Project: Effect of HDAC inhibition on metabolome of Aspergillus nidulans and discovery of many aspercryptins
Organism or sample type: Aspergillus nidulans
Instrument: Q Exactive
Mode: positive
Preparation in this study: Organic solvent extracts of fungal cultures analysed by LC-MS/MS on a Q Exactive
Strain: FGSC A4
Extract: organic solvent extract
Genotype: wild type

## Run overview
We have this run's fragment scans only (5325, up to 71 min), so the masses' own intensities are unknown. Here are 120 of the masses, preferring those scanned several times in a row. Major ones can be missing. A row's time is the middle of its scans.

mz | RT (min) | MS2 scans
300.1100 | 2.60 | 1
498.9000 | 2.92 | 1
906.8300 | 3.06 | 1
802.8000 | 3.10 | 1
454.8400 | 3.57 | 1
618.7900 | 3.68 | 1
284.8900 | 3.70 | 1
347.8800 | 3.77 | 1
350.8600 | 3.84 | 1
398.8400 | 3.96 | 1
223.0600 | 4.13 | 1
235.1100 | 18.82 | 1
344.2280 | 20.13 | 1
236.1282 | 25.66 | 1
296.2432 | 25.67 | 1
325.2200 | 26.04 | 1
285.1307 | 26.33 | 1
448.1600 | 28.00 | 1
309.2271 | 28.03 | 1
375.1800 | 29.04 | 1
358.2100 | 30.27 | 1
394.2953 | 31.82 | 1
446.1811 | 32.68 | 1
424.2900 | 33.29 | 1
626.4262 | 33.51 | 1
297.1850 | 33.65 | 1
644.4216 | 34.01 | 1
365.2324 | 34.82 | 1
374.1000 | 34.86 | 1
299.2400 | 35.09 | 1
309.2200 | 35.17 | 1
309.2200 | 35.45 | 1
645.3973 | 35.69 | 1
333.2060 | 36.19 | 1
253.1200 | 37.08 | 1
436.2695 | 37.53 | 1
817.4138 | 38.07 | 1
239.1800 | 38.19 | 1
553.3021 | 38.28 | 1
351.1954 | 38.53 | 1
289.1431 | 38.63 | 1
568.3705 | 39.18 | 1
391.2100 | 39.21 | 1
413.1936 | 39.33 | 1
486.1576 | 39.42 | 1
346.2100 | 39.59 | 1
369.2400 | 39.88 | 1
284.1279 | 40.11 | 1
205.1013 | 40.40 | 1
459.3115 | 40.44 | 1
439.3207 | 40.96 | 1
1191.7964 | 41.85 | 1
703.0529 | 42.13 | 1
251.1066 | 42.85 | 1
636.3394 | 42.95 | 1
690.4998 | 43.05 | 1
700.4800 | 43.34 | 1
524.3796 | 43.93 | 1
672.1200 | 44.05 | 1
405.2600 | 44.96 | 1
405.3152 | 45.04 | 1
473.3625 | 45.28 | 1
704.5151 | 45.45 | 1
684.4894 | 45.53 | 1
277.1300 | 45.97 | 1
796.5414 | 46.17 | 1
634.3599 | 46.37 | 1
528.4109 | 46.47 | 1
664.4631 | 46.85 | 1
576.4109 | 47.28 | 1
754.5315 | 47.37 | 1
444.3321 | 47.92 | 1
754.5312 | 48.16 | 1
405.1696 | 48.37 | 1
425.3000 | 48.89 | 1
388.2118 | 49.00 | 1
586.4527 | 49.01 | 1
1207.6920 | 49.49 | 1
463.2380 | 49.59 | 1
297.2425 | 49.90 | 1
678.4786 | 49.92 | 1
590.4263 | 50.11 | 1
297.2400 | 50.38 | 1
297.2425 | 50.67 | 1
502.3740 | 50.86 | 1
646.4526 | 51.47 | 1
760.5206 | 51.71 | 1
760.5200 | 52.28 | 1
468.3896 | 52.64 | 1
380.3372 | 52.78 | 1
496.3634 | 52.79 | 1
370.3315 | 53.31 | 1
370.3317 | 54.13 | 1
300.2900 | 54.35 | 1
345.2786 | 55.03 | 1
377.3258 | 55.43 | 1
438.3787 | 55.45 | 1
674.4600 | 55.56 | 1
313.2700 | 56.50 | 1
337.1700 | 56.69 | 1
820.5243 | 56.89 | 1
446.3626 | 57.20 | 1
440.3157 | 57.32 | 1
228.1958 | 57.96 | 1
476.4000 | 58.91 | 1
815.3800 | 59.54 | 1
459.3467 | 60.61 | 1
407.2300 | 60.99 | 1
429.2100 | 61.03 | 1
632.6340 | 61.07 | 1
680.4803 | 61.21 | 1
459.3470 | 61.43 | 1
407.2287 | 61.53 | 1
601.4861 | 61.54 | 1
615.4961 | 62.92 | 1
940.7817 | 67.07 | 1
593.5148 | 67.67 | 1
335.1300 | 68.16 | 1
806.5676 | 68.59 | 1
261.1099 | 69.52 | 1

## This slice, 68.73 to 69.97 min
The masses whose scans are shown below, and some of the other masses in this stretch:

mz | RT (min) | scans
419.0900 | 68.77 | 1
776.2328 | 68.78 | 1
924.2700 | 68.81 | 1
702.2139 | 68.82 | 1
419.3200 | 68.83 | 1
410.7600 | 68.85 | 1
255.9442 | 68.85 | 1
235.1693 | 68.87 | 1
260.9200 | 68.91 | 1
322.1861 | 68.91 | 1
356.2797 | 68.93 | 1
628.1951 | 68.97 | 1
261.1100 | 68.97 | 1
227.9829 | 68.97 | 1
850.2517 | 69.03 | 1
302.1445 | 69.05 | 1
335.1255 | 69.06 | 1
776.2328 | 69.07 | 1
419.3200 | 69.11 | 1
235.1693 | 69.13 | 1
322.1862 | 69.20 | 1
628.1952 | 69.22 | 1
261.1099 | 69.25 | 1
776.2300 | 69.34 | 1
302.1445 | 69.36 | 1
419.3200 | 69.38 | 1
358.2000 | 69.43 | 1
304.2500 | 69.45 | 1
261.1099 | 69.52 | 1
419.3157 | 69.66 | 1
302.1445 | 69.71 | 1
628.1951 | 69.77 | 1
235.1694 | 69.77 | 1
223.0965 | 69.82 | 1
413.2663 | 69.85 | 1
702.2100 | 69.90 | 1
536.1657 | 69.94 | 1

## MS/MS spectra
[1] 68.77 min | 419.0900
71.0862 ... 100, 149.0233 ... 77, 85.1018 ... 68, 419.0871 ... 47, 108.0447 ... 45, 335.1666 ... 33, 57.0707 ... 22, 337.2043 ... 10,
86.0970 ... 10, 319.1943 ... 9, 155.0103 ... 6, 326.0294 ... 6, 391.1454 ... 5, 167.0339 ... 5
Low-mass fragments fit 108.0447 C6H6NO+, 86.0970 C5H12N+, 85.1018 C6H13+, 71.0862 C5H11+. Candidate ion formulas, none certain: C19H19N2O7S+ 0.22. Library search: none.

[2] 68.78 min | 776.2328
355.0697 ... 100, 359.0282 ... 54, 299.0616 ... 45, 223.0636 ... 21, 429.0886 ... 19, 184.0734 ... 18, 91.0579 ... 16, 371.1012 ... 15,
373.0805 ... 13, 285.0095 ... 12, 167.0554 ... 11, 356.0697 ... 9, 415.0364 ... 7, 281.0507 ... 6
Reads as siloxane background ion.

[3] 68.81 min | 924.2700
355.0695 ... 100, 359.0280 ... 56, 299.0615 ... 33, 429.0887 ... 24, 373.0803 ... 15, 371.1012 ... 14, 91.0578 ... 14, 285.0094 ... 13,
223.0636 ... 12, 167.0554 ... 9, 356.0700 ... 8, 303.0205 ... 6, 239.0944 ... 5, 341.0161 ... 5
Reads as siloxane background ion.

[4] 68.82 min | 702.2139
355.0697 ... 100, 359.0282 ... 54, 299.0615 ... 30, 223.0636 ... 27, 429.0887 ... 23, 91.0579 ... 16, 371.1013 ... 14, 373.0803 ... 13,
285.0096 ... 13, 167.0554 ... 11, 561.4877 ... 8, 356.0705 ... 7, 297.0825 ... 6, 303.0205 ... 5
Reads as siloxane background ion.

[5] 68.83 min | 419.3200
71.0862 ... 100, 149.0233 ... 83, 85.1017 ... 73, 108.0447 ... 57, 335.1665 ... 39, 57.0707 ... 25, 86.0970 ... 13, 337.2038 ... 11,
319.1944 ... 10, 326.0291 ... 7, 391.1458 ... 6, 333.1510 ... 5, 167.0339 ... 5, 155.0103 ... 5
Low-mass fragments fit 108.0447 C6H6NO+, 86.0970 C5H12N+, 85.1017 C6H13+, 71.0862 C5H11+. No formula scored well. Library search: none.

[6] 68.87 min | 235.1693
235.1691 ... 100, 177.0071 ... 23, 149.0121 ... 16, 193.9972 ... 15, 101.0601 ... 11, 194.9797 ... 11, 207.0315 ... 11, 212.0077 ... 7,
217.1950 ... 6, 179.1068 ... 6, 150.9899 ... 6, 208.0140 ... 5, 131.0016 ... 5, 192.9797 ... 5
Losses from the precursor: C4H8 to 179.1068. Low-mass fragments fit 101.0601 C5H9O2+. No formula scored well. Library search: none.

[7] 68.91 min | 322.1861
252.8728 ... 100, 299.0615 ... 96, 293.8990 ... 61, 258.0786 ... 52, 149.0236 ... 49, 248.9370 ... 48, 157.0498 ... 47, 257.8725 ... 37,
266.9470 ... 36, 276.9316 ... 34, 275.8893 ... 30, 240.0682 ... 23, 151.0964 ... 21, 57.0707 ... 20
No formula scored well. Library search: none.

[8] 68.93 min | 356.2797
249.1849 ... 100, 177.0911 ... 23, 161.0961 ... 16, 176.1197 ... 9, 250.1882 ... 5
Peaks explained: 177.0911 C11H13O2+, 161.0961 C11H13O+. Best ion formula, uncertain: C20H38NO4+. Much of the strong signal is not assigned to this ion.

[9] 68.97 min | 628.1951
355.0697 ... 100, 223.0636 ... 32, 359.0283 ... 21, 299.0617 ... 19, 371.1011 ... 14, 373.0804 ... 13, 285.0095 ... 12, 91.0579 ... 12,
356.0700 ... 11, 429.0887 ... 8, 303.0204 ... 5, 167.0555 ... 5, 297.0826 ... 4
Reads as siloxane background ion.

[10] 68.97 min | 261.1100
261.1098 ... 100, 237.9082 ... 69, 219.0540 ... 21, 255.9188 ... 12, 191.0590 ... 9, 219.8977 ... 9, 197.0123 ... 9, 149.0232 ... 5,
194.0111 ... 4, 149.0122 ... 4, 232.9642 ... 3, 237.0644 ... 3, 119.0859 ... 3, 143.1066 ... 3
Ion formula C13H18NaO4+; adduct and structure open. Another ion of the same compound would help confirm this. Much of the strong signal is not assigned to this ion.

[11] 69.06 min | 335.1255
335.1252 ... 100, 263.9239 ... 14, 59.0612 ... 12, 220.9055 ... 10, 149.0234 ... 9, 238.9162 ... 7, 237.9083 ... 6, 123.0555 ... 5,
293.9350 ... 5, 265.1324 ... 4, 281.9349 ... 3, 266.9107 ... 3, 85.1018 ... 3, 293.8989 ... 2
Low-mass fragments fit 123.0555 C6H7N2O+, 85.1018 C6H13+. No formula scored well. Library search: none.

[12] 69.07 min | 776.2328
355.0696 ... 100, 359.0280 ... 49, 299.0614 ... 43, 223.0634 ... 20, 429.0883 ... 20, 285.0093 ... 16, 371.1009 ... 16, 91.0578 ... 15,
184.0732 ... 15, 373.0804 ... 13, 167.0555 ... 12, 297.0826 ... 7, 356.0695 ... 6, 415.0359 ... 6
Reads as siloxane background ion.

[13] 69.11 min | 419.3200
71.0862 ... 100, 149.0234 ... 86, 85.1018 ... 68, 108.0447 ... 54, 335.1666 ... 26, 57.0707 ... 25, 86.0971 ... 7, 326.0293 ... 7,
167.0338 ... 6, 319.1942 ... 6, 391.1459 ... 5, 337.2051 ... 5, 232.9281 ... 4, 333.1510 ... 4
Low-mass fragments fit 108.0447 C6H6NO+, 86.0971 C5H12N+, 85.1018 C6H13+, 71.0862 C5H11+. No formula scored well. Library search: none.

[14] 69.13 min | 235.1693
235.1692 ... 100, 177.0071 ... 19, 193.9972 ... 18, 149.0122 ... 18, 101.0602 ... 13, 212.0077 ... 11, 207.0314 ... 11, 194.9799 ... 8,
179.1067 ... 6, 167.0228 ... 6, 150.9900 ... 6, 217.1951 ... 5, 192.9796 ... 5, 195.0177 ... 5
Losses from the precursor: C4H8 to 179.1067. Low-mass fragments fit 101.0602 C5H9O2+. No formula scored well. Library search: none.

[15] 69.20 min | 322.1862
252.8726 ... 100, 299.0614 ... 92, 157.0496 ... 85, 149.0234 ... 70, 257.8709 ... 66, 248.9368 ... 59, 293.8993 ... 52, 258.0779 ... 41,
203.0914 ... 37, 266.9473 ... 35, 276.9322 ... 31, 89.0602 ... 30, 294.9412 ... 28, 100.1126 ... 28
Best ion formula, uncertain: C14H28NO7+. A better scan would help confirm this. Much of the strong signal is not assigned to this ion.

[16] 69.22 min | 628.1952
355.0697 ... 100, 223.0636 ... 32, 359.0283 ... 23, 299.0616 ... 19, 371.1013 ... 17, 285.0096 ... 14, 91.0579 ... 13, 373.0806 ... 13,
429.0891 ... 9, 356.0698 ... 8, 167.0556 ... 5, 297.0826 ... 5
Reads as siloxane background ion.

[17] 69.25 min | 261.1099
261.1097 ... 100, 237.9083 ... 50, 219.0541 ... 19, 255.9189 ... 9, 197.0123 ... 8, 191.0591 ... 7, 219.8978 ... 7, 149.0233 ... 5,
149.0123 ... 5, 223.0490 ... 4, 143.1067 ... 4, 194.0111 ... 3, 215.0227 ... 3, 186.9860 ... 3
Ion formula C13H18NaO4+; adduct and structure open. Another ion of the same compound would help confirm this.

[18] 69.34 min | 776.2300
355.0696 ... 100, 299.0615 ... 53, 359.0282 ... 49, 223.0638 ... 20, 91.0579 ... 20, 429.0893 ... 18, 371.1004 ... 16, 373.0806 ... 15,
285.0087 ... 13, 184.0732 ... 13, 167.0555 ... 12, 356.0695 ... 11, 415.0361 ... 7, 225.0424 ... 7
Reads as siloxane background ion.

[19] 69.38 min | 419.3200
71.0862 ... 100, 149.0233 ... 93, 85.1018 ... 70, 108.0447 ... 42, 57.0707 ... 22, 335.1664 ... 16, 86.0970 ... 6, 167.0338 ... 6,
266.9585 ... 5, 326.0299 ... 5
Low-mass fragments fit 108.0447 C6H6NO+, 86.0970 C5H12N+, 85.1018 C6H13+, 71.0862 C5H11+. No formula scored well. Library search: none.

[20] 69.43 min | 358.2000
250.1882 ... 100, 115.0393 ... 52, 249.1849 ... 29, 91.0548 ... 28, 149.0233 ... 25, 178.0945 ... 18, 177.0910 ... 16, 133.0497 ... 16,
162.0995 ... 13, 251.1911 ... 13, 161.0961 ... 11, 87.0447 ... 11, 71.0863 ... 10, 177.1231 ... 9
C21H28NO4+; most likely C21H24O4 as [M+NH4]+. No structure assigned.

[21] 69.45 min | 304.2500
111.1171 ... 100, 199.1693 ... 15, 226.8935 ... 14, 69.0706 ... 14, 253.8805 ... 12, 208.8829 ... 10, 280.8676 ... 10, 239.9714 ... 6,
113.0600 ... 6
[M+NH4]+ of C16H30O4; a weak lead is 2,2,4-Trimethyl-1,3-pentadienol diisobutyrate, CC(C)C(=O)OCC(C)(C)C(OC(=O)C(C)C)C(C)C or something close to it. Likely class: Carboxylic acids and derivatives.
Structure candidates for C16H30O4 [M+NH4]+, most likely first:
- 0.35 2,2,4-Trimethyl-1,3-pentadienol diisobutyrate, CC(C)C(=O)OCC(C)(C)C(OC(=O)C(C)C)C(C)C
- 0.10 (3-butanoyloxy-2,2,4-trimethylpentyl) butanoate, CCCC(=O)OCC(C)(C)C(OC(=O)CCC)C(C)C
- 0.05 2,4,4-trimethylpentane-1,3-diyl bis(2-methylpropanoate), CC(C)C(=O)OCC(C)C(OC(=O)C(C)C)C(C)(C)C
- 0.50 other

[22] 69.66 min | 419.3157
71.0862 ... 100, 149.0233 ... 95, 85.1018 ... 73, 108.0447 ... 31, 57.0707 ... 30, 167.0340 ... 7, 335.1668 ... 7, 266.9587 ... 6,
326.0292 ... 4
C26H43O4+; most likely C26H42O4 as [M+H]+. No structure assigned. Likely class: Benzene and substituted derivatives.

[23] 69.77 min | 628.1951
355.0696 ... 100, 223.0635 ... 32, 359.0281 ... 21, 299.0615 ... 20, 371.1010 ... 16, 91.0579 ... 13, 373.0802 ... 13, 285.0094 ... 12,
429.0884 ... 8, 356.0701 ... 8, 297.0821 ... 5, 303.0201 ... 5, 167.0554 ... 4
Reads as siloxane background ion.

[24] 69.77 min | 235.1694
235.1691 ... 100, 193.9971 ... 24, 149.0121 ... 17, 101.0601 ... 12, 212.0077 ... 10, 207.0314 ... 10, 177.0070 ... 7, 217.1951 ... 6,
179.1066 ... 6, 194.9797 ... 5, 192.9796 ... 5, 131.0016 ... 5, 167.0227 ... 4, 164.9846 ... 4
Losses from the precursor: C4H8 to 179.1066. Best ion formula, uncertain: C15H23O2+. This spectrum alone may not be enough to confirm it.

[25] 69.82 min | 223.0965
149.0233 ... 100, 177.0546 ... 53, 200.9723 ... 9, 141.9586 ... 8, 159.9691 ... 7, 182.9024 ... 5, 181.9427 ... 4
Losses from the precursor: C2H6O to 177.0546. Peaks explained: 177.0546 C10H9O3+, 149.0233 C8H5O3+. [M+H]+ of C12H14O4; probably Diethyl phthalate, CCOC(=O)c1ccccc1C(=O)OCC or a near isomer. Likely class: Benzene and substituted derivatives.
Structure candidates for C12H14O4 [M+H]+, most likely first:
- 0.45 Diethyl phthalate, CCOC(=O)c1ccccc1C(=O)OCC
- 0.55 other

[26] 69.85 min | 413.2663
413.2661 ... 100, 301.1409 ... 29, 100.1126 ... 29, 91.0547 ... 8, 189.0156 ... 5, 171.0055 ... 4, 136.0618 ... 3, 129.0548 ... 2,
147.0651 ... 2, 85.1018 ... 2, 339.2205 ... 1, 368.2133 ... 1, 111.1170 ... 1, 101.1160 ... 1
Fragments: 301.1409 C16H22NaO4+, 189.0156 C8H6NaO4+, 147.0651 C6H11O4+, 129.0548 C6H9O3+, 91.0547 C7H7+, 85.1018 C6H13+. C24H38NaO4+; most likely C24H38O4 as [M+Na]+. No structure assigned. Likely class: Benzene and substituted derivatives.
Structure candidates for C24H38O4 [M+Na]+, most likely first:
- 0.24 Dioctyl Phthalate, CCCCCCCCOC(=O)c1ccccc1C(=O)OCCCCCCCC
- 0.14 Diisooctyl phthalate, CC(C)CCCCCOC(=O)c1ccccc1C(=O)OCCCCCC(C)C
- 0.09 CCCCCCC(C)OC(=O)c1ccccc1C(=O)OC(C)CCCCCC
- 0.53 other

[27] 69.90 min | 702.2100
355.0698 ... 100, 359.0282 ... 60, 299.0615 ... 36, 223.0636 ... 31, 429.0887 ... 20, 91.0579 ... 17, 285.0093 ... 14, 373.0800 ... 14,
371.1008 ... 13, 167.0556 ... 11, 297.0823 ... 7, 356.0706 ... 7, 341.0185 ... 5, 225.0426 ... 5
Reads as siloxane background ion.

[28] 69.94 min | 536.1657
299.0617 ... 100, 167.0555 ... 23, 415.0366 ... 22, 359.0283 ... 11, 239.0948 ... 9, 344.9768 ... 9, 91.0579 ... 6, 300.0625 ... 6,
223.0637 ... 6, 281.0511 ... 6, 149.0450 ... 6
Reads as siloxane background ion.

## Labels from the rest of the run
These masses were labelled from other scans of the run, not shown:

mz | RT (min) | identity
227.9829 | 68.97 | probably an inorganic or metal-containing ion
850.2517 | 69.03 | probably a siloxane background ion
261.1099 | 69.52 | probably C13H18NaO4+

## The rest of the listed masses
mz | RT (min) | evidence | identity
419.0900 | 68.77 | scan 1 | not assigned
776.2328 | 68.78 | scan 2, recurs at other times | probably a siloxane background ion (perhaps background, or a peak's tail)
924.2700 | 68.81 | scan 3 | probably a siloxane background ion
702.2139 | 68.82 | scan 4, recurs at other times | probably a siloxane background ion (perhaps background, or a peak's tail)
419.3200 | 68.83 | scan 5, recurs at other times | not assigned (perhaps background, or a peak's tail)
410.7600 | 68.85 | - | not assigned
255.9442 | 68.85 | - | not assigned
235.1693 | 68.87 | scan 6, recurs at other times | not assigned (perhaps background, or a peak's tail)
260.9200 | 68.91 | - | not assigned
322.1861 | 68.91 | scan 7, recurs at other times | not assigned (perhaps background, or a peak's tail)
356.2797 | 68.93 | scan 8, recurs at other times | tentatively C20H38NO4+ (the spectrum may be mixed) (perhaps background, or a peak's tail)
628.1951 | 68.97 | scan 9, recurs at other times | probably a siloxane background ion (perhaps background, or a peak's tail)
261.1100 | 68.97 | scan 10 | probably C13H18NaO4+ (the spectrum may be mixed)
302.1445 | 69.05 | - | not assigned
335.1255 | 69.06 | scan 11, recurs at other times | not assigned (perhaps background, or a peak's tail)
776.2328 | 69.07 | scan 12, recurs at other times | probably a siloxane background ion (perhaps background, or a peak's tail)
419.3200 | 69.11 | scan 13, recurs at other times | not assigned (perhaps background, or a peak's tail)
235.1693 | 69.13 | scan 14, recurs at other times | not assigned (perhaps background, or a peak's tail)
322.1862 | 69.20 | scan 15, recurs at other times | tentatively C14H28NO7+ (the spectrum may be mixed) (perhaps background, or a peak's tail)
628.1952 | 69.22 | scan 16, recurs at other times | probably a siloxane background ion (perhaps background, or a peak's tail)
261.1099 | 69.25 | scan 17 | probably C13H18NaO4+
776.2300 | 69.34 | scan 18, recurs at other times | probably a siloxane background ion (perhaps background, or a peak's tail)
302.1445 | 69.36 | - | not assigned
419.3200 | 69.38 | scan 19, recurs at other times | not assigned (perhaps background, or a peak's tail)
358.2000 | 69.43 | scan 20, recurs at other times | probably C21H24O4 [M+NH4]+ (perhaps background, or a peak's tail)
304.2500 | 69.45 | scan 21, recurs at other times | tentatively 2,2,4-Trimethyl-1,3-pentadienol diisobutyrate or an isomer, C16H30O4 [M+NH4]+, usually a lab contaminant (perhaps background, or a peak's tail)
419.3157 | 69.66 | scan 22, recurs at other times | probably C26H42O4 [M+H]+ (perhaps background, or a peak's tail)
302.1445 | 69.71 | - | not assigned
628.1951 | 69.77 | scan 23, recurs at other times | probably a siloxane background ion (perhaps background, or a peak's tail)
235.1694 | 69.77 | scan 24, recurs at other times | tentatively C15H23O2+ (perhaps background, or a peak's tail)
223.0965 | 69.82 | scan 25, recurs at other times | likely Diethyl phthalate or an isomer, C12H14O4 [M+H]+, usually a lab contaminant (perhaps background, or a peak's tail)
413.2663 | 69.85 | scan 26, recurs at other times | probably C24H38O4 [M+Na]+ (perhaps background, or a peak's tail)
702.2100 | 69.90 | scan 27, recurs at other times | probably a siloxane background ion (perhaps background, or a peak's tail)
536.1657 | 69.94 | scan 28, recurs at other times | probably a siloxane background ion (perhaps background, or a peak's tail)